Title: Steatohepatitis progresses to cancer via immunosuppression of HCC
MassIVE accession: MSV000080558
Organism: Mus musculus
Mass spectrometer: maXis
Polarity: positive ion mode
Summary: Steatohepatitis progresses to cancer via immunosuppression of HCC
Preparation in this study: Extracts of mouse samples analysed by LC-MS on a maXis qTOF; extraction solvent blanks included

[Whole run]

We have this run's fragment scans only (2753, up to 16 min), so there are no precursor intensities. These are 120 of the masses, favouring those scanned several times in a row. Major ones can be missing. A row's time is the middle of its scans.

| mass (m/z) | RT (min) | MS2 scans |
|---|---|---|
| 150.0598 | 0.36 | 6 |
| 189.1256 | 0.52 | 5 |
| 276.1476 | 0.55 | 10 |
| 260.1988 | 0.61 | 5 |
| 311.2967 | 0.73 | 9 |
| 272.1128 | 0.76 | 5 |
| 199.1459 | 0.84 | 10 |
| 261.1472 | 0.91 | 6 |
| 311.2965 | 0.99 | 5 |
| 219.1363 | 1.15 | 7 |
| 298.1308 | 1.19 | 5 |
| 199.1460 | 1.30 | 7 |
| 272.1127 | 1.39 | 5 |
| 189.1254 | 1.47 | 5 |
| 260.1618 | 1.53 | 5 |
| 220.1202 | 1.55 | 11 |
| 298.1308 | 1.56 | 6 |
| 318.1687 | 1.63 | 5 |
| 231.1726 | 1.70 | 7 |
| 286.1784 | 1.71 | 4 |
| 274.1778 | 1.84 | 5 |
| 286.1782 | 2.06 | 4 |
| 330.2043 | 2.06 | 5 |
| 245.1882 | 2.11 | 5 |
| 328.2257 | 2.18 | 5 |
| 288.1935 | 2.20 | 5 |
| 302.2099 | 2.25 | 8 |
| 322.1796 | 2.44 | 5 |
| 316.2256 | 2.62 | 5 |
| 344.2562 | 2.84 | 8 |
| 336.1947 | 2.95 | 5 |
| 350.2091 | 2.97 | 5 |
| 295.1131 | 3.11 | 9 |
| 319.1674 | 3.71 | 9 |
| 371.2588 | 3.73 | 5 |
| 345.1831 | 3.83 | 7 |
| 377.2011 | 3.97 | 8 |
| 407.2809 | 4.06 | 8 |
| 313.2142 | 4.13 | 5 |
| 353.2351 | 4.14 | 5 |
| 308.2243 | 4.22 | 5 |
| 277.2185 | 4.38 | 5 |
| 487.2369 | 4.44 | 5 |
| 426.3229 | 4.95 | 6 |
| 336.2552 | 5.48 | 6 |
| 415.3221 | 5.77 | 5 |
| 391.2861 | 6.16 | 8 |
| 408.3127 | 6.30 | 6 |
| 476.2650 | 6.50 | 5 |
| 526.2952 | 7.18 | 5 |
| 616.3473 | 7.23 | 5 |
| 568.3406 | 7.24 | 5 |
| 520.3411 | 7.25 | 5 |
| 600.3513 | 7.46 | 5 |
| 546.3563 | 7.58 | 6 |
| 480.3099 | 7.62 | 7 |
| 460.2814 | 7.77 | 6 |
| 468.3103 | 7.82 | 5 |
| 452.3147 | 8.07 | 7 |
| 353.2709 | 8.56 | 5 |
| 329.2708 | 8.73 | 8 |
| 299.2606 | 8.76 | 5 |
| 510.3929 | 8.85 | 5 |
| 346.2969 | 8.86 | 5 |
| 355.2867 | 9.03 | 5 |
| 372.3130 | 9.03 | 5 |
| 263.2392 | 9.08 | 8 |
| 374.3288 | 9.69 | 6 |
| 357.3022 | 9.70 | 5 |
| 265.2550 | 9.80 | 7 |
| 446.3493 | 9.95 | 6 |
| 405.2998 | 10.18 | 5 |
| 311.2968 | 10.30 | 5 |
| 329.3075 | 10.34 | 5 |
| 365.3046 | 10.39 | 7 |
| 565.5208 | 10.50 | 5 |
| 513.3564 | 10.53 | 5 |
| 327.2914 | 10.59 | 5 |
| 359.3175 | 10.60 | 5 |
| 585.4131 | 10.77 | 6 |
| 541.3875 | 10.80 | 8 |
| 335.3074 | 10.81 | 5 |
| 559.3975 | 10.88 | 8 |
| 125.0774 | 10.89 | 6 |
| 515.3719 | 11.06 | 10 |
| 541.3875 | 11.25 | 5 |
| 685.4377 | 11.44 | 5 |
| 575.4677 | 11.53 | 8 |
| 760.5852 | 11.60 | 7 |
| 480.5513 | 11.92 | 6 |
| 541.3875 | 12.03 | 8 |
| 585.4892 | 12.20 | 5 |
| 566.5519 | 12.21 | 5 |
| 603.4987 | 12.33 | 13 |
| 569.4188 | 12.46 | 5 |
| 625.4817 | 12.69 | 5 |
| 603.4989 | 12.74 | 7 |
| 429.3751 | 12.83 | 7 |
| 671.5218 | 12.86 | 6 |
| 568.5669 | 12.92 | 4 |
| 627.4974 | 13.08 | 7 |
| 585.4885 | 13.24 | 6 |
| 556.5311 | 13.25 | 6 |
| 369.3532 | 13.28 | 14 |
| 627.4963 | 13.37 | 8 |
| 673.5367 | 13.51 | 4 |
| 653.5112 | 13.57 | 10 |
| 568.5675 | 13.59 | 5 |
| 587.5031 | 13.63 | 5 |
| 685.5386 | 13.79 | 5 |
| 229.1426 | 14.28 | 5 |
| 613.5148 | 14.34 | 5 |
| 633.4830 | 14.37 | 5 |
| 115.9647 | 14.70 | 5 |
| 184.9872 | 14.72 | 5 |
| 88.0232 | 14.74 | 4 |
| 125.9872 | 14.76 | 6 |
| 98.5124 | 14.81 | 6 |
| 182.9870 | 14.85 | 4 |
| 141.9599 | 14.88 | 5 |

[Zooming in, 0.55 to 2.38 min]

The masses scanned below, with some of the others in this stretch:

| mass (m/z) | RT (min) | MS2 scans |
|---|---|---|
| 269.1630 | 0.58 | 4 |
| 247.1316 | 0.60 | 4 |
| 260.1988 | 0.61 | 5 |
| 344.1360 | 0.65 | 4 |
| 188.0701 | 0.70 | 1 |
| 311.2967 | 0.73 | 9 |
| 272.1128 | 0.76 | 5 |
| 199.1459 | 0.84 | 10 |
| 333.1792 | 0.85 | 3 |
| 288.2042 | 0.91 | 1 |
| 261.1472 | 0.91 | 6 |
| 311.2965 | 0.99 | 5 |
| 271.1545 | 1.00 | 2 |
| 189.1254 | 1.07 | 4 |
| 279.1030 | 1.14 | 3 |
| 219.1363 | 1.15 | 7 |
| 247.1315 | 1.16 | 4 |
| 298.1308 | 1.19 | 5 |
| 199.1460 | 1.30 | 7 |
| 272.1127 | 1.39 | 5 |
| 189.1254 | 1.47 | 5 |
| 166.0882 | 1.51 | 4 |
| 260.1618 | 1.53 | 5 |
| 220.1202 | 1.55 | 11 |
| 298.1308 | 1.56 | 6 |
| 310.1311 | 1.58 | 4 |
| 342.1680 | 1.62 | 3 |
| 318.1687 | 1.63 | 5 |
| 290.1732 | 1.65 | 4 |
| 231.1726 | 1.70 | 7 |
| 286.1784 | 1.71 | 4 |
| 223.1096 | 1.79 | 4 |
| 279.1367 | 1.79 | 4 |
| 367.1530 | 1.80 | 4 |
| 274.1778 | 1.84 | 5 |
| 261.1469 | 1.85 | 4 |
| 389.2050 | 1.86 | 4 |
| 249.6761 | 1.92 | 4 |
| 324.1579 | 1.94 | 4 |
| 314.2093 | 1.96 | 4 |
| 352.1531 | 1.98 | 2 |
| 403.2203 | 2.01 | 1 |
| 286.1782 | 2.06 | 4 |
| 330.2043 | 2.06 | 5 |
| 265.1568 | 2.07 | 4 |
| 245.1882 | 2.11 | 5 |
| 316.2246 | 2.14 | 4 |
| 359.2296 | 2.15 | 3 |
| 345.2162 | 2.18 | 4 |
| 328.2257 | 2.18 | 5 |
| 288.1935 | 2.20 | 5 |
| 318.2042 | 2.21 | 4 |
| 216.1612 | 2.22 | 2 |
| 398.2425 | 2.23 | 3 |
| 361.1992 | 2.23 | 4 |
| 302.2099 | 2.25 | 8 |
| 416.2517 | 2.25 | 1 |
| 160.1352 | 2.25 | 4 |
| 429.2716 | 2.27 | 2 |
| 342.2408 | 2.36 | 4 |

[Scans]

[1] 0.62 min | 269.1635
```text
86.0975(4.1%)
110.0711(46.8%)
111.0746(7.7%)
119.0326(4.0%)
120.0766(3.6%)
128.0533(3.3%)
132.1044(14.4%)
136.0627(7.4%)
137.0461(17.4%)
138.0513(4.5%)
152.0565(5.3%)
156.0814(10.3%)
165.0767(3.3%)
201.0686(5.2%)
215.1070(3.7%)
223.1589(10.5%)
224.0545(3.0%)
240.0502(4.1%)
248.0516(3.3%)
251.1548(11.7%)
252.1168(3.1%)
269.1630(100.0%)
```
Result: Best ion formula, uncertain: C12H21N4O3+. (p = 0.64). Likely class: Carboxylic acids and derivatives.
Fragment ions:
- 86.0975: C5H12N+
- 110.0711: C5H8N3+
- 120.0766: C3H10N3O2+
- 137.0461: C5H5N4O+
- 156.0814: C11H10N+
- 165.0767: C7H9N4O+
- 223.1589: C11H19N4O+ (CH2O2 lost)
- 269.1630: C12H21N4O3+ precursor
Possible structures for C12H20N4O3 [M+H]+ (probability):
- Histidinyl-Leucine, CC(C)CC(NC(=O)C(N)Cc1c[nH]cn1)C(=O)O (14%)
- Histidinyl-Isoleucine, CCC(C)C(NC(=O)C(N)Cc1c[nH]cn1)C(=O)O (10%)
- other (76%)

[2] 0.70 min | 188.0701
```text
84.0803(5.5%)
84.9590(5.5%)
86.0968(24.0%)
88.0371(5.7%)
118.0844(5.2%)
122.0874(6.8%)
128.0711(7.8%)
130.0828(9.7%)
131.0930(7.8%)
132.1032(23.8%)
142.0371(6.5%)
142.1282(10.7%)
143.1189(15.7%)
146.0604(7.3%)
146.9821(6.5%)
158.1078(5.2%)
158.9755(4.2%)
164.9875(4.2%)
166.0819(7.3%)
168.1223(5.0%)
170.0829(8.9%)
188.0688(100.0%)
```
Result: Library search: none. No confident formula. Mass differences fit C2H2O to 146.0604.

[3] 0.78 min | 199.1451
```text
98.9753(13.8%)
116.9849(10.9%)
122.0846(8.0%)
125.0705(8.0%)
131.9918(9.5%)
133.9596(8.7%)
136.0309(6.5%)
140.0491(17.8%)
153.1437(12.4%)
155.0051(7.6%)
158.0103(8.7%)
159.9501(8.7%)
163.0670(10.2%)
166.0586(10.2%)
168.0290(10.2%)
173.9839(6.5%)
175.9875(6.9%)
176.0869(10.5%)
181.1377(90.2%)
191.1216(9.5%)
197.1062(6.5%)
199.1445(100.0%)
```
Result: Best ion formula, uncertain: C10H19N2O2+.

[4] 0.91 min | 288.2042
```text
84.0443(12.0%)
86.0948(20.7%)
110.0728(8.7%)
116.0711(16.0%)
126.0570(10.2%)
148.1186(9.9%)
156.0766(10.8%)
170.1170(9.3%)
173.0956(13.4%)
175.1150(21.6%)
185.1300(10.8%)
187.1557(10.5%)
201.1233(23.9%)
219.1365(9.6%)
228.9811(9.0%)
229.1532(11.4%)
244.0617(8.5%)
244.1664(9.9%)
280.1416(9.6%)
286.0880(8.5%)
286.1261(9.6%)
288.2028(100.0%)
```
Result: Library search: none. No confident formula.

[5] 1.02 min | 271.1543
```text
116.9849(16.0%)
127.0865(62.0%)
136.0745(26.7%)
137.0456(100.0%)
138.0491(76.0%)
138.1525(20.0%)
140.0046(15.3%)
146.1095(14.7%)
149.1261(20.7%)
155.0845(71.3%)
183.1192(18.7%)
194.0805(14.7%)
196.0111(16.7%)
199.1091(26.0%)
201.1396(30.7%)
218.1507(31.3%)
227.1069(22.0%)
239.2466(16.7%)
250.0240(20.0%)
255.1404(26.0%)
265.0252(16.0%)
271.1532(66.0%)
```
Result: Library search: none. No confident formula.

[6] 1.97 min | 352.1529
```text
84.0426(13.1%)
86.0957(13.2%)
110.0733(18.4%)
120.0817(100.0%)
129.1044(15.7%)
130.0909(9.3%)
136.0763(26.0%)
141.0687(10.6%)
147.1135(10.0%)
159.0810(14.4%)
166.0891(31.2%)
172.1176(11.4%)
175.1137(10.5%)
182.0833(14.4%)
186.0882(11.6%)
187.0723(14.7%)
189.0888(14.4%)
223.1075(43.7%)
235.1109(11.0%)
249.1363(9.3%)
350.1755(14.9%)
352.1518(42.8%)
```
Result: C16H22N3O6+; most likely C16H21N3O6 as [M+H]+. No structure assigned. This scan alone may not settle the call. (p = 0.88).
Fragment ions:
- 86.0957: C5H12N+
- 120.0817: C8H10N+
- 129.1044: C6H13N2O+
- 136.0763: C8H10NO+
- 147.1135: C6H15N2O2+
- 159.0810: C11H11O+
- 175.1137: C12H15O+
- 182.0833: C9H12NO3+
- 186.0882: C7H12N3O3+
- 187.0723: C7H11N2O4+
- 189.0888: C7H13N2O4+
- 223.1075: C11H15N2O3+
- 235.1109: C12H15N2O3+
- 352.1518: C16H22N3O6+ precursor
Possible structures for C16H21N3O6 [M+H]+ (probability):
- Glu-Gly-Phe, NC(CCC(=O)O)C(=O)NCC(=O)NC(Cc1ccccc1)C(=O)O (9%)
- NC(CCC(=O)NCC(=O)NC(Cc1ccccc1)C(=O)O)C(=O)O (in silico) (6%)
- NC(CCC(=O)NC(Cc1ccccc1)C(=O)NCC(=O)O)C(=O)O (in silico) (4%)
- other (81%)

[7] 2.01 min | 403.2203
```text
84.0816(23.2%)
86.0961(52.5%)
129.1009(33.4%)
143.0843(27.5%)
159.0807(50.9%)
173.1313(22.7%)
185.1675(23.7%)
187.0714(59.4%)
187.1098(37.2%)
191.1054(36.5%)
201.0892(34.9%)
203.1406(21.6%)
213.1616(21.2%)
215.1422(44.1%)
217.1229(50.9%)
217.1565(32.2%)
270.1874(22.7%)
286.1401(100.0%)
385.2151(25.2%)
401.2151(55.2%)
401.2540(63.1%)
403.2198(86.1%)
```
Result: Best ion formula, uncertain: C17H31N4O7+. The call may need more than this one scan. (p = 0.66).
Fragment ions:
- 84.0816: C5H10N+
- 86.0961: C5H12N+
- 159.0807: C11H11O+
- 173.1313: C8H17N2O2+
- 185.1675: C10H21N2O+
- 187.0714: C7H11N2O4+
- 187.1098: C8H15N2O3+
- 191.1054: C7H15N2O4+
- 201.0892: C8H13N2O4+
- 203.1406: C9H19N2O3+
- 213.1616: C11H21N2O2+
- 217.1229: C14H17O2+
- 217.1565: C10H21N2O3+
- 286.1401: C12H20N3O5+
- 403.2198: C17H31N4O7+ precursor

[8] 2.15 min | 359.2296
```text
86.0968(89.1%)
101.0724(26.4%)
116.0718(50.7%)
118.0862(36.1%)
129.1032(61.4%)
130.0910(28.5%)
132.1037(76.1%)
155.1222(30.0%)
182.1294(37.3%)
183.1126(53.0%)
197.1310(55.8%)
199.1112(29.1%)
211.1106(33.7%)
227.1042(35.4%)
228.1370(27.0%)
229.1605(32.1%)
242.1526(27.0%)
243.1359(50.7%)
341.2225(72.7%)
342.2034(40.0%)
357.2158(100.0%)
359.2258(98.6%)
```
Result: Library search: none. Candidate ion formulas, none certain: C16H31N4O5+, score 0.70. The first would be C16H30N4O5 as [M+H]+. Under C16H31N4O5+: assigned product ions: 342.2034 C16H28N3O5+, 341.2225 C16H29N4O4+, 243.1359 C11H19N2O4+, 242.1526 C11H20N3O3+, 227.1042 C10H15N2O4+, 211.1106 C10H15N2O3+, 199.1112 C14H15O+, 197.1310 C10H17N2O2+, 183.1126 C9H15N2O2+, 182.1294 C9H16N3O+, 132.1037 C6H14NO2+, 129.1032 C6H13N2O+, 118.0862 C5H12NO2+, 116.0718 C5H10NO2+, 101.0724 C4H9N2O+, 86.0968 C5H12N+. Mass differences fit NH3 to 342.2034.

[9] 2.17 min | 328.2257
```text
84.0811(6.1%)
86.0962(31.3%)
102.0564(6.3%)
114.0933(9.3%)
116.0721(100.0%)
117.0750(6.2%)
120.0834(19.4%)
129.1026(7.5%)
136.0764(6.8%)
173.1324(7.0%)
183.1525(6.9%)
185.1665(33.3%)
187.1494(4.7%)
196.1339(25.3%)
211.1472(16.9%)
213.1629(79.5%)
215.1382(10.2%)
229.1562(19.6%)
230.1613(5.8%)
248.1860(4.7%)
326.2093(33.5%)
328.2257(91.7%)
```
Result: Tentatively Ile-Val-Pro, CCC(C)C(N)C(=O)NC(C(=O)N1CCCC1C(=O)O)C(C)C or a related isomer (C16H29N3O4, [M+H]+). (p = 0.51).
Fragment ions:
- 84.0811: C5H10N+
- 86.0962: C5H12N+
- 102.0564: C4H8NO2+
- 114.0933: C6H12NO+
- 116.0721: C5H10NO2+
- 129.1026: C6H13N2O+
- 136.0764: C8H10NO+
- 173.1324: C13H17+
- 185.1665: C10H21N2O+
- 187.1494: C14H19+
- 196.1339: C11H18NO2+
- 211.1472: C11H19N2O2+
- 213.1629: C11H21N2O2+
- 215.1382: C10H19N2O3+
- 229.1562: C11H21N2O3+ (C5H9NO lost)
- 248.1860: C12H26NO4+ (C4H4N2 lost)
- 328.2257: C16H30N3O4+ precursor
Possible structures for C16H29N3O4 [M+H]+ (probability):
- Leu-Val-Pro, CC(C)CC(N)C(=O)NC(C(=O)N1CCCC1C(=O)O)C(C)C (6%)
- Ile-Val-Pro, CCC(C)C(N)C(=O)NC(C(=O)N1CCCC1C(=O)O)C(C)C (6%)
- other (88%)

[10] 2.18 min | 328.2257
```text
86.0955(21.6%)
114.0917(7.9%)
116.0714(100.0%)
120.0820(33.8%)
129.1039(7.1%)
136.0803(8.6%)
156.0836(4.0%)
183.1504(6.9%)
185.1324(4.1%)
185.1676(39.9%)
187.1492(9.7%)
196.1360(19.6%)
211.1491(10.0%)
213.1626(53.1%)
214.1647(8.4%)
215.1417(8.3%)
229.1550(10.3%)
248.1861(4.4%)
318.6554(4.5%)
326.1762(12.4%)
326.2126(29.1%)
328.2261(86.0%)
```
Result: Tentatively Ile-Val-Pro, CCC(C)C(N)C(=O)NC(C(=O)N1CCCC1C(=O)O)C(C)C or a related isomer (C16H29N3O4, [M+H]+). (p = 0.51).
Fragment ions:
- 86.0955: C5H12N+
- 114.0917: C6H12NO+
- 116.0714: C5H10NO2+
- 120.0820: C8H10N+
- 129.1039: C6H13N2O+
- 183.1504: C10H19N2O+
- 185.1324: C14H17+
- 185.1676: C10H21N2O+
- 187.1492: C14H19+
- 196.1360: C11H18NO2+
- 213.1626: C11H21N2O2+
- 215.1417: C10H19N2O3+
- 229.1550: C11H21N2O3+ (C5H9NO lost)
- 248.1861: C12H26NO4+ (C4H4N2 lost)
- 328.2261: C16H30N3O4+ precursor
Possible structures for C16H29N3O4 [M+H]+ (probability):
- Leu-Val-Pro, CC(C)CC(N)C(=O)NC(C(=O)N1CCCC1C(=O)O)C(C)C (6%)
- Ile-Val-Pro, CCC(C)C(N)C(=O)NC(C(=O)N1CCCC1C(=O)O)C(C)C (6%)
- other (88%)

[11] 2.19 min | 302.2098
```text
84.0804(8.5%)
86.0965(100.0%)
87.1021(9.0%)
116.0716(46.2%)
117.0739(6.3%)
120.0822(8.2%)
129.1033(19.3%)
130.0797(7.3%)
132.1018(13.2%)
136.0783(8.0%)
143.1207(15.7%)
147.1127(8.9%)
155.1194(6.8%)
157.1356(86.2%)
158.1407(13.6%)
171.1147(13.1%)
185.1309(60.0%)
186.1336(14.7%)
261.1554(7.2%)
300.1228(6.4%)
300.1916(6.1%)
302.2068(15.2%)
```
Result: C14H28N3O4+; most likely C14H27N3O4 as [M+H]+. No structure assigned. This scan alone may not settle the call. (p = 0.93).
Fragment ions:
- 84.0804: C5H10N+
- 86.0965: C5H12N+
- 116.0716: C5H10NO2+
- 120.0822: C8H10N+
- 129.1033: C6H13N2O+
- 132.1018: C6H14NO2+
- 147.1127: C6H15N2O2+
- 155.1194: C8H15N2O+
- 157.1356: C8H17N2O+
- 171.1147: C8H15N2O2+
- 185.1309: C9H17N2O2+
- 302.2068: C14H28N3O4+ precursor
Possible structures for C14H27N3O4 [M+H]+ (probability):
- Ala-Leu-Val, CC(C)CC(NC(=O)C(C)N)C(=O)NC(C(=O)O)C(C)C (16%)
- Ala-Ile-Val, CCC(C)C(NC(=O)C(C)N)C(=O)NC(C(=O)O)C(C)C (8%)
- Ala-Val-Leu, CC(C)CC(NC(=O)C(NC(=O)C(C)N)C(C)C)C(=O)O (3%)
- other (73%)

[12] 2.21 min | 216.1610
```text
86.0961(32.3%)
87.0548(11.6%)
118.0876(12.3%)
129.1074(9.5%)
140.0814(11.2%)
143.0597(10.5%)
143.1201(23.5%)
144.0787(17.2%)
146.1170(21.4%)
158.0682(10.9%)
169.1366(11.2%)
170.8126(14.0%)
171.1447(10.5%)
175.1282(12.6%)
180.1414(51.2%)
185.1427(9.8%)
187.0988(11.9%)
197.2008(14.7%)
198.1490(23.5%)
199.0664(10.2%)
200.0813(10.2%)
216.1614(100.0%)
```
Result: Best ion formula, uncertain: C11H22NO3+.

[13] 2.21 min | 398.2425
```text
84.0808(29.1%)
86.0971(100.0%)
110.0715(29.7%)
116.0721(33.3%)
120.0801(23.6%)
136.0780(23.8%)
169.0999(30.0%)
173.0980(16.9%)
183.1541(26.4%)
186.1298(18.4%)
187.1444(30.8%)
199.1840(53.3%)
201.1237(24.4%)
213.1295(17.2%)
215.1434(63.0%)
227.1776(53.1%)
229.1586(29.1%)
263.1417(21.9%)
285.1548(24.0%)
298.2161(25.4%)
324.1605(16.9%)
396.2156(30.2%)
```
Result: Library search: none. No confident formula. Small ions: 116.0721 C5H10NO2+, 86.0971 C5H12N+, 84.0808 C5H10N+.

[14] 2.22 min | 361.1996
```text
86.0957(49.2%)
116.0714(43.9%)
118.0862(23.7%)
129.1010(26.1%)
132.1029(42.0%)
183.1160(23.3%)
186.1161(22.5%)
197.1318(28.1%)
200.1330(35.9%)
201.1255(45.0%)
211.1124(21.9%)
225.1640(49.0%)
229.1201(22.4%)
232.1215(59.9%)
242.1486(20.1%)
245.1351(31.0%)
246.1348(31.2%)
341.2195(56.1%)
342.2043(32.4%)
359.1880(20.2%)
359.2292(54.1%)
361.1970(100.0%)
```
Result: Best ion formula, uncertain: C16H29N2O7+. This scan alone may not settle the call. (p = 0.71).
Fragment ions:
- 86.0957: C5H12N+
- 116.0714: C5H10NO2+
- 118.0862: C5H12NO2+
- 132.1029: C6H14NO2+
- 183.1160: C14H15+
- 197.1318: C15H17+
- 201.1255: C9H17N2O3+
- 211.1124: C15H15O+
- 229.1201: C10H17N2O4+
- 246.1348: C11H20NO5+
- 361.1970: C16H29N2O7+ precursor

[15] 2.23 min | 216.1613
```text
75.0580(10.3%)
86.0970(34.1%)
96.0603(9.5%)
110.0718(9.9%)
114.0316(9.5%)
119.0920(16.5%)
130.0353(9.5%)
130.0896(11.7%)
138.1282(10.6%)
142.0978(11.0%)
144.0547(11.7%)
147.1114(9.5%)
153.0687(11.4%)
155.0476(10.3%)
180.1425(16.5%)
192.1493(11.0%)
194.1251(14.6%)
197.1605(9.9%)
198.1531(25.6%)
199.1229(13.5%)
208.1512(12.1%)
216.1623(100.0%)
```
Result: Best ion formula, uncertain: C11H22NO3+.

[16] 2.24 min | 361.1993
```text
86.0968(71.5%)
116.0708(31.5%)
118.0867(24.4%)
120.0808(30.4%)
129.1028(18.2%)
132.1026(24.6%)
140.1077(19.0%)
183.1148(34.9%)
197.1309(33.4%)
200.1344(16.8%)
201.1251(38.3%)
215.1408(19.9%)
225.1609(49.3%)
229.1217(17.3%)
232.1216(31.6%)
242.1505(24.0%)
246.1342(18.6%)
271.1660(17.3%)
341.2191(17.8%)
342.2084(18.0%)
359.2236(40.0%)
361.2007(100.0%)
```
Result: Best ion formula, uncertain: C16H29N2O7+. This scan alone may not settle the call. (p = 0.71).
Fragment ions:
- 86.0968: C5H12N+
- 116.0708: C5H10NO2+
- 118.0867: C5H12NO2+
- 120.0808: C8H10N+
- 129.1028: C6H13N2O+
- 132.1026: C6H14NO2+
- 140.1077: C8H14NO+
- 183.1148: C9H15N2O2+
- 197.1309: C10H17N2O2+
- 201.1251: C9H17N2O3+
- 215.1408: C10H19N2O3+
- 225.1609: C12H21N2O2+
- 246.1342: C11H20NO5+
- 271.1660: C13H23N2O4+ (C3H6O3 lost)
- 361.2007: C16H29N2O7+ precursor

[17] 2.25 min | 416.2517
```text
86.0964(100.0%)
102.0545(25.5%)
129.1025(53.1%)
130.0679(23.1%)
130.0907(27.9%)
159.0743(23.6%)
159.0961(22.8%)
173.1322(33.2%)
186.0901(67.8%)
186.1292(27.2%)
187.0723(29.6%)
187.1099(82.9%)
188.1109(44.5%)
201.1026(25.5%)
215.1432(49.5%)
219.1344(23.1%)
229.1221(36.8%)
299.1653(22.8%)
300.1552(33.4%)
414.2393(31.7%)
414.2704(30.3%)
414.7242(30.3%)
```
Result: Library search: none. No confident formula. Small ions: 102.0545 C4H8NO2+, 86.0964 C5H12N+.

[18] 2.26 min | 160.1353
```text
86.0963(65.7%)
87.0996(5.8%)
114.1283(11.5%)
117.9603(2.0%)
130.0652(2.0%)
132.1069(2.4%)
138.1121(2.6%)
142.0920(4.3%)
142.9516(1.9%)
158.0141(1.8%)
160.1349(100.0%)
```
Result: The ion is C8H18NO2+. (p = 0.95). Likely class: Carboxylic acids and derivatives. This scan alone may not settle the call.
Fragment ions:
- 86.0963: C5H12N+ (C3H6O2 lost)
- 114.1283: C7H16N+ (CH2O2 lost)
- 160.1349: C8H18NO2+ precursor

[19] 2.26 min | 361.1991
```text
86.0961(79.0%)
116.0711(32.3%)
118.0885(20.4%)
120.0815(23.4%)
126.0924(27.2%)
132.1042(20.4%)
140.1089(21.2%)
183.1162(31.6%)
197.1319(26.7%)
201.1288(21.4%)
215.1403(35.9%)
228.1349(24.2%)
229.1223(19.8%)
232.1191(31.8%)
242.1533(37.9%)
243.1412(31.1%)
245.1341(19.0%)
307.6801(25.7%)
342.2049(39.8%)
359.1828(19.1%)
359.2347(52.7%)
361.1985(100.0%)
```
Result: Best ion formula, uncertain: C16H29N2O7+. This scan alone may not settle the call. (p = 0.67).
Fragment ions:
- 86.0961: C5H12N+
- 116.0711: C5H10NO2+
- 118.0885: C5H12NO2+
- 120.0815: C8H10N+
- 126.0924: C7H12NO+
- 132.1042: C6H14NO2+
- 140.1089: C8H14NO+
- 183.1162: C14H15+
- 197.1319: C15H17+
- 201.1288: C14H17O+
- 215.1403: C10H19N2O3+
- 229.1223: C15H17O2+
- 232.1191: C10H18NO5+
- 361.1985: C16H29N2O7+ precursor

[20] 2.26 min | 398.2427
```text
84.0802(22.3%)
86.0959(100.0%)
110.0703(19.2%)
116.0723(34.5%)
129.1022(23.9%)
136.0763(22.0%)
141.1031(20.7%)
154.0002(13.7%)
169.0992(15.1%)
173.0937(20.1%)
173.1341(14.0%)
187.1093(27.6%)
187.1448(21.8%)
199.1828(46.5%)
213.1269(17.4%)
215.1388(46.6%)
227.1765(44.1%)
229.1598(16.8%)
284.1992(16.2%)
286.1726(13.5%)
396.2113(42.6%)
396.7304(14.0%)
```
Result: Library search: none. No confident formula. Small ions: 116.0723 C5H10NO2+, 86.0959 C5H12N+, 84.0802 C5H10N+.

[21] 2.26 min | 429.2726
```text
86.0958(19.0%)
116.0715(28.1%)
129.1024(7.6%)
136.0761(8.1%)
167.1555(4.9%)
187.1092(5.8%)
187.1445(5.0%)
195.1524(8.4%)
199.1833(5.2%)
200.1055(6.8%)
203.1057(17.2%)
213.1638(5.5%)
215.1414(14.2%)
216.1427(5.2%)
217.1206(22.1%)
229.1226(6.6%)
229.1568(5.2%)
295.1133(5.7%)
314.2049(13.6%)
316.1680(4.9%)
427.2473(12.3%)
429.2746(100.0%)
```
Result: The ion is C20H37N4O6+. This scan alone may not settle the call. (p = 0.97).
Fragment ions:
- 86.0958: C5H12N+
- 116.0715: C5H10NO2+
- 129.1024: C6H13N2O+
- 136.0761: C8H10NO+
- 167.1555: C10H19N2+
- 187.1092: C8H15N2O3+
- 187.1445: C9H19N2O2+
- 195.1524: C11H19N2O+
- 199.1833: C11H23N2O+
- 203.1057: C8H15N2O4+
- 213.1638: C16H21+
- 215.1414: C10H19N2O3+
- 217.1206: C9H17N2O4+
- 229.1226: C15H17O2+
- 229.1568: C11H21N2O3+
- 316.1680: C17H22N3O3+
- 429.2746: C20H37N4O6+ precursor

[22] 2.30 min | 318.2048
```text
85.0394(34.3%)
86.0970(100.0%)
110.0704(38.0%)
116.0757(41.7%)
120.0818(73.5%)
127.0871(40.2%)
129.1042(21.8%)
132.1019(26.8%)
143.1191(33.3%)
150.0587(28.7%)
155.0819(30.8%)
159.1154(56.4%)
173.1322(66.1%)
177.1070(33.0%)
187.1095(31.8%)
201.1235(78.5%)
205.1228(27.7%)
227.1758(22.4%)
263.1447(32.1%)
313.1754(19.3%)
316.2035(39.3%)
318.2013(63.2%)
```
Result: Best ion formula, uncertain: C14H28N3O5+. This scan alone may not settle the call. (p = 0.81).
Fragment ions:
- 85.0394: C3H5N2O+
- 86.0970: C5H12N+
- 110.0704: C5H8N3+
- 120.0818: C8H10N+
- 127.0871: C6H11N2O+
- 129.1042: C6H13N2O+
- 132.1019: C6H14NO2+
- 143.1191: C7H15N2O+
- 155.0819: C7H11N2O2+
- 159.1154: C7H15N2O2+
- 173.1322: C13H17+
- 187.1095: C8H15N2O3+
- 201.1235: C9H17N2O3+
- 205.1228: C13H17O2+
- 227.1758: C12H23N2O2+ (C2H5NO3 lost)
- 318.2013: C14H28N3O5+ precursor
Possible structures for C14H27N3O5 [M+H]+ (probability):
- Ser-Ile-Val, CCC(C)C(NC(=O)C(N)CO)C(=O)NC(C(=O)O)C(C)C (15%)
- Leu-Ser-Val, CC(C)CC(N)C(=O)NC(CO)C(=O)NC(C(=O)O)C(C)C (7%)
- Ile-Ser-Val, CCC(C)C(N)C(=O)NC(CO)C(=O)NC(C(=O)O)C(C)C (7%)
- Ser-Leu-Val, CC(C)CC(NC(=O)C(N)CO)C(=O)NC(C(=O)O)C(C)C (5%)
- other (66%)

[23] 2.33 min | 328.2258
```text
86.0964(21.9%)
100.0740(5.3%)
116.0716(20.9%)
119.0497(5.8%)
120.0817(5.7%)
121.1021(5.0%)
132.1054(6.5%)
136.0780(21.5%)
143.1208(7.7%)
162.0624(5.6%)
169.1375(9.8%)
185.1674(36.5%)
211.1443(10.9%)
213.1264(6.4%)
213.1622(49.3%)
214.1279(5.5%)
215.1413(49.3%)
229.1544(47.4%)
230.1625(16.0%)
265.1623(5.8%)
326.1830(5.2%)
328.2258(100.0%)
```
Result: Tentatively Ile-Pro-Val, CCC(C)C(N)C(=O)N1CCCC1C(=O)NC(C(=O)O)C(C)C or a related isomer (C16H29N3O4, [M+H]+). (p = 0.50).
Fragment ions:
- 86.0964: C5H12N+
- 116.0716: C5H10NO2+
- 119.0497: C8H7O+
- 120.0817: C8H10N+
- 121.1021: C9H13+
- 136.0780: C8H10NO+
- 185.1674: C10H21N2O+
- 211.1443: C11H19N2O2+
- 213.1622: C11H21N2O2+
- 215.1413: C10H19N2O3+
- 229.1544: C11H21N2O3+ (C5H9NO lost)
- 328.2258: C16H30N3O4+ precursor
Possible structures for C16H29N3O4 [M+H]+ (probability):
- Ile-Pro-Val, CCC(C)C(N)C(=O)N1CCCC1C(=O)NC(C(=O)O)C(C)C (13%)
- Leu-Pro-Val, CC(C)CC(N)C(=O)N1CCCC1C(=O)NC(C(=O)O)C(C)C (6%)
- Leu-Val-Pro, CC(C)CC(N)C(=O)NC(C(=O)N1CCCC1C(=O)O)C(C)C (3%)
- other (78%)

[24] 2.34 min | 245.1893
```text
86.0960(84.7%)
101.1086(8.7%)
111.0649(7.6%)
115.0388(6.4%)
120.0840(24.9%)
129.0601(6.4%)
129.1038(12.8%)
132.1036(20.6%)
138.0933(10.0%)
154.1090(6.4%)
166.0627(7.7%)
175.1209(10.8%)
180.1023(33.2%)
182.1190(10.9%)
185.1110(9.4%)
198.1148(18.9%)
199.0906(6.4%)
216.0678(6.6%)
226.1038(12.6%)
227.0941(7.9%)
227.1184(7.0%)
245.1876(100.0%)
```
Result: C12H25N2O3+; most likely C12H24N2O3 as [M+H]+. No structure assigned. (p = 0.83). Likely class: Carboxylic acids and derivatives. This scan alone may not settle the call.
Fragment ions:
- 86.0960: C5H12N+
- 101.1086: C5H13N2+
- 115.0388: C5H7O3+
- 129.1038: C6H13N2O+
- 132.1036: C6H14NO2+
- 182.1190: C10H16NO2+
- 245.1876: C12H25N2O3+ precursor
Possible structures for C12H24N2O3 [M+H]+ (probability):
- Leucylleucine, CC(C)CC(N)C(=O)NC(CC(C)C)C(=O)O (13%)
- H-Leu-Ile-OH, CCC(C)C(NC(=O)C(N)CC(C)C)C(=O)O (8%)
- other (79%)

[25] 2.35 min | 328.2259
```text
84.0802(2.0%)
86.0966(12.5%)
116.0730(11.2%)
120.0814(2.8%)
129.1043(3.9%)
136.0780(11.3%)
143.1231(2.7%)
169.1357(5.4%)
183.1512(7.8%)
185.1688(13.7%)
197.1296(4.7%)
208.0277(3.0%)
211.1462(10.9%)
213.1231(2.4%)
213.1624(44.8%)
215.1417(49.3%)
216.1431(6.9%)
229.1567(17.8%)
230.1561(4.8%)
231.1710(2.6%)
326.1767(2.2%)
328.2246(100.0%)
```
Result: Tentatively Ile-Pro-Val, CCC(C)C(N)C(=O)N1CCCC1C(=O)NC(C(=O)O)C(C)C or a related isomer (C16H29N3O4, [M+H]+). (p = 0.51).
Fragment ions:
- 84.0802: C5H10N+
- 86.0966: C5H12N+
- 116.0730: C5H10NO2+
- 120.0814: C8H10N+
- 129.1043: C6H13N2O+
- 136.0780: C8H10NO+
- 169.1357: C9H17N2O+
- 183.1512: C10H19N2O+
- 197.1296: C10H17N2O2+
- 211.1462: C11H19N2O2+
- 213.1231: C10H17N2O3+
- 213.1624: C11H21N2O2+
- 215.1417: C10H19N2O3+
- 229.1567: C11H21N2O3+ (C5H9NO lost)
- 230.1561: C15H20NO+
- 231.1710: C11H23N2O3+ (C5H7NO lost)
- 328.2246: C16H30N3O4+ precursor
Possible structures for C16H29N3O4 [M+H]+ (probability):
- Ile-Pro-Val, CCC(C)C(N)C(=O)N1CCCC1C(=O)NC(C(=O)O)C(C)C (14%)
- Leu-Pro-Val, CC(C)CC(N)C(=O)N1CCCC1C(=O)NC(C(=O)O)C(C)C (6%)
- Leu-Val-Pro, CC(C)CC(N)C(=O)NC(C(=O)N1CCCC1C(=O)O)C(C)C (3%)
- other (77%)

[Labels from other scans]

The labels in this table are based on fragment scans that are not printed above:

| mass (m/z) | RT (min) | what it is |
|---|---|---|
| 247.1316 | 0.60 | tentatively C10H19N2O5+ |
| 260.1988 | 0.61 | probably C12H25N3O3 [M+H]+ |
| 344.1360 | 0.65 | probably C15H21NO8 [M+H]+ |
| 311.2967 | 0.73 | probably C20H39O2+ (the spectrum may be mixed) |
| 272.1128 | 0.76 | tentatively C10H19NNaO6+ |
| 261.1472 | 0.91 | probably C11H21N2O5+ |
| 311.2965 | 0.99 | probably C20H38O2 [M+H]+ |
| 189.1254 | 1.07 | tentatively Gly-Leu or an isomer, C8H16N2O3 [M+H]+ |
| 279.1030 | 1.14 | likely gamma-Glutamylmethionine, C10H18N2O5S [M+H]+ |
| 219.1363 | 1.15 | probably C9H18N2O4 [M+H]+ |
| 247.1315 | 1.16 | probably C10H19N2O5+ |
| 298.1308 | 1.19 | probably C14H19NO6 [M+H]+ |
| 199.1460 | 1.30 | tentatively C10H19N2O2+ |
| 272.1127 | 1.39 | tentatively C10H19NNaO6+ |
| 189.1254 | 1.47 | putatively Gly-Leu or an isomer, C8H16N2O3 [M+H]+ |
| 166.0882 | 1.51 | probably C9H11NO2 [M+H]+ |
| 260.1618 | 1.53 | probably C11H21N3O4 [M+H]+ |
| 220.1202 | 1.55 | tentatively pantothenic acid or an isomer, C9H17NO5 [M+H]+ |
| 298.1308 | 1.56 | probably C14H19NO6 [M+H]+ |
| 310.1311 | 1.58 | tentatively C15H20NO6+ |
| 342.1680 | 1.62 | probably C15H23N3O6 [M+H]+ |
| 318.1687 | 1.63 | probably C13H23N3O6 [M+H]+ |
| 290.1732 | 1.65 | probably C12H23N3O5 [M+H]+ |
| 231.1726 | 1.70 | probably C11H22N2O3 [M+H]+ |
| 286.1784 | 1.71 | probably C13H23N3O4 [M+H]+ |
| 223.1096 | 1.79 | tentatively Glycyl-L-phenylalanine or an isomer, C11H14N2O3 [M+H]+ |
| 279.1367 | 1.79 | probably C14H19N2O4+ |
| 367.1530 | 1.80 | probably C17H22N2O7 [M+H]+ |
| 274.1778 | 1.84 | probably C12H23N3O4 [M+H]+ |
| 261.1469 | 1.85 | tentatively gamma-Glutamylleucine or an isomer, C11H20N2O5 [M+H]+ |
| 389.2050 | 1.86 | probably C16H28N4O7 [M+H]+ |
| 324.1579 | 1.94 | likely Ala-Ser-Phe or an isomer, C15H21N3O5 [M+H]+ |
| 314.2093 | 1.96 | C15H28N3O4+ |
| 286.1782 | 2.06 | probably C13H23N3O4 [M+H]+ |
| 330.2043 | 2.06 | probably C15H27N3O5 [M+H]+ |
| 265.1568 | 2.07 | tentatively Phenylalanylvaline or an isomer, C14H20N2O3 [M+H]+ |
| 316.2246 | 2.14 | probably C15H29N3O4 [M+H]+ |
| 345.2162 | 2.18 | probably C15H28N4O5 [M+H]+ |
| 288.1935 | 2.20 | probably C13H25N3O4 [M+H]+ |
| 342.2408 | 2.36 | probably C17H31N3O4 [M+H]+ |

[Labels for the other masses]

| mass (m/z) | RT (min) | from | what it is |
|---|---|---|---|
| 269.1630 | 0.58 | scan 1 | tentatively C12H21N4O3+ |
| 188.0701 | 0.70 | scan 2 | unknown |
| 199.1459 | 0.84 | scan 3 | tentatively C10H19N2O2+ |
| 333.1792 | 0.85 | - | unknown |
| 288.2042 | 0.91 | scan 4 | unknown |
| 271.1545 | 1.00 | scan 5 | unknown |
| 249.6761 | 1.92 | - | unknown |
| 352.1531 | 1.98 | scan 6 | probably C16H21N3O6 [M+H]+ |
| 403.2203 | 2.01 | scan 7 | tentatively C17H31N4O7+ |
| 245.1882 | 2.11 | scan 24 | probably C12H24N2O3 [M+H]+ |
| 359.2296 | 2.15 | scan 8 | unknown |
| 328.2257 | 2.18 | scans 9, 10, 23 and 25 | tentatively Ile-Val-Pro or an isomer, C16H29N3O4 [M+H]+ |
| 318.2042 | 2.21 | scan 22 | tentatively C14H28N3O5+ |
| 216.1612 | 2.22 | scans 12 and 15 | tentatively C11H22NO3+ |
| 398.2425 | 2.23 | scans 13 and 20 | unknown |
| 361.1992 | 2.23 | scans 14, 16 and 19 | tentatively C16H29N2O7+ |
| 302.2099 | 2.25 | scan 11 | probably C14H27N3O4 [M+H]+ |
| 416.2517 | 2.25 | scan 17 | unknown |
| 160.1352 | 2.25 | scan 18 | probably C8H18NO2+ |
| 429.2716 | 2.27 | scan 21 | probably C20H37N4O6+ |